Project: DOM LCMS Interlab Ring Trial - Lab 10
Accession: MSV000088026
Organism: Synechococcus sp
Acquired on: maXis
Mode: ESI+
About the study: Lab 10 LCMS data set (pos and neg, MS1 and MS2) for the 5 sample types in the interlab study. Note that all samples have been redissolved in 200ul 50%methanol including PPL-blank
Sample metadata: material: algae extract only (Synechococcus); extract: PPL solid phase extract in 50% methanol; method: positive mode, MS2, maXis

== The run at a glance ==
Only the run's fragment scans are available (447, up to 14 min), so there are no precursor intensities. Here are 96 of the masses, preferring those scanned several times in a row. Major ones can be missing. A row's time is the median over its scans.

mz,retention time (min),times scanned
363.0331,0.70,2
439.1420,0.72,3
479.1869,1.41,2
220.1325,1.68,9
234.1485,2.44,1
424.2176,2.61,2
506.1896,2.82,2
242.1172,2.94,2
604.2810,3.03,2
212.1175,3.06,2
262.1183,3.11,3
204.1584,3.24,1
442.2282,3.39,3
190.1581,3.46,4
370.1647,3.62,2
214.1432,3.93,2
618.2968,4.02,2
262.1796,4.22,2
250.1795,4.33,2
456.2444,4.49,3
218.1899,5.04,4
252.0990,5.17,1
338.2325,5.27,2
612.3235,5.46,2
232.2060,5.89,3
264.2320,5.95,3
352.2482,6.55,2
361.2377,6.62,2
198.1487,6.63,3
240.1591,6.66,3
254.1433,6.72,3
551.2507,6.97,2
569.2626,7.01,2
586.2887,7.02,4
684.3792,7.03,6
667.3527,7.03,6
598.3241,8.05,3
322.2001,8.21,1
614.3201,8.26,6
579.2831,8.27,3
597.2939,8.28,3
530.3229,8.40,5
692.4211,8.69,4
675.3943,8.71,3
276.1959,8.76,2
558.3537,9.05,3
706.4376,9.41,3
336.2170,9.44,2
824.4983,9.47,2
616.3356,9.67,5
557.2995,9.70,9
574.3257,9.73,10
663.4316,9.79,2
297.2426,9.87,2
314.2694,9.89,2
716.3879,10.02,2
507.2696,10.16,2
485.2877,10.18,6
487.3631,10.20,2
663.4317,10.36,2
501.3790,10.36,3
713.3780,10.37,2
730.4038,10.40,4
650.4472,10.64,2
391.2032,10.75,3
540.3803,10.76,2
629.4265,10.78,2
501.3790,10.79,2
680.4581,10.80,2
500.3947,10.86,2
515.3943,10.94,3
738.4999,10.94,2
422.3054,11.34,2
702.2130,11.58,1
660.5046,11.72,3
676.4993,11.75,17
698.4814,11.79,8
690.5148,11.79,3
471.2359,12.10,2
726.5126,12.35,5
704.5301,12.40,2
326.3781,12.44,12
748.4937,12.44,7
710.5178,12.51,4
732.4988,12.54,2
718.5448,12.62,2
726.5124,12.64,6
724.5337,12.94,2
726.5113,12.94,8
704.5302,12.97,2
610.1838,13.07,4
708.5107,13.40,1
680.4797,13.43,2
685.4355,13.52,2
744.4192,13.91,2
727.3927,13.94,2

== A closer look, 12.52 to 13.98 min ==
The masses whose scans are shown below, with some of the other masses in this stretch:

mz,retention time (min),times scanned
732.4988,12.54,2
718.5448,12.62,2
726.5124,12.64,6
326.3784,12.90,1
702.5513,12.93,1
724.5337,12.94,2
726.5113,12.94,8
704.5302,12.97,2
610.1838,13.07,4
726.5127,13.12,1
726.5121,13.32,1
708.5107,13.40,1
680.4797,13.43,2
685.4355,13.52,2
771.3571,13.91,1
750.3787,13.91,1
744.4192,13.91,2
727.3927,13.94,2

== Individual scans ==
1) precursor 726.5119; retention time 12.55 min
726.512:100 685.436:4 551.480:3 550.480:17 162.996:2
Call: Likely formula C38H73NO10 ([M+Na]+, ion C38H73NNaO10+). Likely class: Sphingolipids.

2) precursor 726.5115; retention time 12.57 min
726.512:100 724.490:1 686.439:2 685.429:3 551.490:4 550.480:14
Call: Likely formula C38H73NO10 ([M+Na]+, ion C38H73NNaO10+). Likely class: Sphingolipids.
Peak formulas, by exact mass:
  726.512 C38H73NNaO10+ (precursor)
  550.480 C32H65NNaO4+

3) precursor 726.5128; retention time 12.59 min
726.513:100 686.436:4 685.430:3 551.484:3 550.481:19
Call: Likely formula C38H73NO10 ([M+Na]+, ion C38H73NNaO10+). Likely class: Sphingolipids.

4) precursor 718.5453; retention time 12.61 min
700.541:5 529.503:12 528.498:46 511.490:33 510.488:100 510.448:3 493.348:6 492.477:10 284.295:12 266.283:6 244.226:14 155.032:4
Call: Likely formula C39H75NO10 ([M+H]+, ion C39H76NO10+). Likely class: Sphingolipids.
Chance of each structure for C39H75NO10 [M+H]+:
  CCCCCCCCCCCCCCCC(O)C(COC1OC(C(=O)OC)C(O)C(O)C1O)NC(=O)C(O)CCCCCCCCCCCC (0.16)
  other (0.84)
Peak formulas, by exact mass:
  528.498 C32H66NO4+
  510.488 C32H64NO3+
  492.477 C32H62NO2+
  284.295 C18H38NO+
  266.283 C18H36N+
  244.226 C14H30NO2+

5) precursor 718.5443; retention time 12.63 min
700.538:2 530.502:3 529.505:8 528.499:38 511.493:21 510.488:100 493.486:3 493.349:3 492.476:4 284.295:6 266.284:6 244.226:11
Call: Likely formula C39H75NO10 ([M+H]+, ion C39H76NO10+). Likely class: Sphingolipids.
Chance of each structure for C39H75NO10 [M+H]+:
  CCCCCCCCCCCCCCCC(O)C(COC1OC(C(=O)OC)C(O)C(O)C1O)NC(=O)C(O)CCCCCCCCCCCC (0.16)
  other (0.84)
Peak formulas, by exact mass:
  528.499 C32H66NO4+
  510.488 C32H64NO3+
  492.476 C32H62NO2+
  284.295 C18H38NO+
  266.284 C18H36N+
  244.226 C14H30NO2+

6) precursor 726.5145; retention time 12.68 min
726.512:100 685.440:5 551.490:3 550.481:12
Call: Likely formula C38H73NO10 ([M+Na]+, ion C38H73NNaO10+). Likely class: Sphingolipids.

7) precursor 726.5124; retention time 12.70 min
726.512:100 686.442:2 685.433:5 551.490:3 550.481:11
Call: Likely formula C38H73NO10 ([M+Na]+, ion C38H73NNaO10+).

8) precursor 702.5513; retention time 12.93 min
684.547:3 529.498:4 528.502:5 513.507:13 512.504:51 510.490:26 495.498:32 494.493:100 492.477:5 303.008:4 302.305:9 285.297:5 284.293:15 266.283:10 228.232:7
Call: Ion formula probably C39H76NO9+.
Peak formulas, by exact mass:
  512.504 C32H66NO3+
  494.493 C32H64NO2+
  492.477 C32H62NO2+
  302.305 C18H40NO2+
  284.293 C18H38NO+
  266.283 C18H36N+
  228.232 C14H30NO+

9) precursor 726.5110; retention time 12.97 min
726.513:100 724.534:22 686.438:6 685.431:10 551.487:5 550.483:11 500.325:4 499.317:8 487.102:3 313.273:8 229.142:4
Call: Ion formula probably C38H73NNaO10+. A better scan would help confirm this.

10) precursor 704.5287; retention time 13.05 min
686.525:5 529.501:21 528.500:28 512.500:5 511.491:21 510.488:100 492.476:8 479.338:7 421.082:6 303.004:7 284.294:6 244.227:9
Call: A weak lead: HexCer 32:1;O4, C38H73NO10, [M+H]+. This ion alone may not settle the call.
Peak formulas, by exact mass:
  512.500 C32H66NO3+
  510.488 C32H64NO3+
  492.476 C32H62NO2+
  284.294 C18H38NO+
  244.227 C14H30NO2+

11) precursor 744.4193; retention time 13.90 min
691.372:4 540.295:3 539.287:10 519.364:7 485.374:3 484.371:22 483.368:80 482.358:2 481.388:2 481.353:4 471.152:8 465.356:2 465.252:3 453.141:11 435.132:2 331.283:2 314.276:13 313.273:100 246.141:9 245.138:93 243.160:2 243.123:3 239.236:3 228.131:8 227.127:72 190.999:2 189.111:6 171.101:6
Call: A weak lead: SQDG 25:1;O2, C34H62O14S, [M+NH4]+.
Peak formulas, by exact mass:
  691.372 C34H59O12S+ (loss of 2 H2O + NH3)
  539.287 C25H47O10S+
  519.364 C31H51O6+
  483.368 C28H51O6+
  471.152 C18H31O12S+
  313.273 C19H37O3+
  245.138 C12H21O5+
  227.127 C12H19O4+
  189.111 C9H17O4+
  171.101 C9H15O3+

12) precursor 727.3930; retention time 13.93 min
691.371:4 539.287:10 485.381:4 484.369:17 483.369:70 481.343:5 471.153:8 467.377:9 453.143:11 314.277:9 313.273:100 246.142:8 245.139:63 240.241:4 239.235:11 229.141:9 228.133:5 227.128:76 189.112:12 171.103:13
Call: Appears at about the same time as scan 11, and together they fit one molecule, C34H62O14S, as [M+NH4]+ there and [M+H]+ here. A weak lead: SQDG 25:1;O2, C34H62O14S, [M+H]+.
Peak formulas, by exact mass:
  539.287 C25H47O10S+
  483.369 C28H51O6+
  471.153 C18H31O12S+
  313.273 C19H37O3+
  245.139 C12H21O5+
  239.235 C16H31O+
  189.112 C9H17O4+

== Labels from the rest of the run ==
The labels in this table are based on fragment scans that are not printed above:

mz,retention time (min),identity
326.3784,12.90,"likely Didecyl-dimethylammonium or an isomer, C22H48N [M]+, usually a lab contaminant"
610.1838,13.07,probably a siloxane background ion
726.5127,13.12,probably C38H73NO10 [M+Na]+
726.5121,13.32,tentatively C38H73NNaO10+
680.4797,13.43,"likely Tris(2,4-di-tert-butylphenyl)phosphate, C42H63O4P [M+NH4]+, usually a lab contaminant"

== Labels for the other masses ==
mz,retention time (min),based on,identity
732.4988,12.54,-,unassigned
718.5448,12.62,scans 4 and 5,probably C39H75NO10 [M+H]+
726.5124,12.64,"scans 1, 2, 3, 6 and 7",probably C38H73NO10 [M+Na]+
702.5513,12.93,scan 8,tentatively C39H76NO9+
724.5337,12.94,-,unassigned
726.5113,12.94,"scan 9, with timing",probably [M+Na]+ of the molecule that gives 704.5302 (tentatively HexCer 32:1;O4)
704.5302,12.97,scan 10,"tentatively HexCer 32:1;O4, C38H73NO10 [M+H]+"
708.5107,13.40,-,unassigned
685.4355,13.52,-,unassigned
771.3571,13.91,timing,probably [M+2Na-H]+ of the molecule that gives 727.3927 (tentatively SQDG 25:1;O2)
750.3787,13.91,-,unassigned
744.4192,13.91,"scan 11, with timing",probably [M+NH4]+ of the molecule that gives 727.3927 (tentatively SQDG 25:1;O2)
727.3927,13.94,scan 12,"tentatively SQDG 25:1;O2, C34H62O14S [M+H]+"

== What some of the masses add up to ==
- At 12.97 min, 2 masses probably come from one molecule, tentatively HexCer 32:1;O4 (C38H73NO10): 704.5302 [M+H]+ and 726.5113 [M+Na]+.
- At 13.94 min, 3 masses probably come from one molecule, tentatively SQDG 25:1;O2 (C34H62O14S): 727.3927 [M+H]+, 744.4192 [M+NH4]+ and 771.3571 [M+2Na-H]+.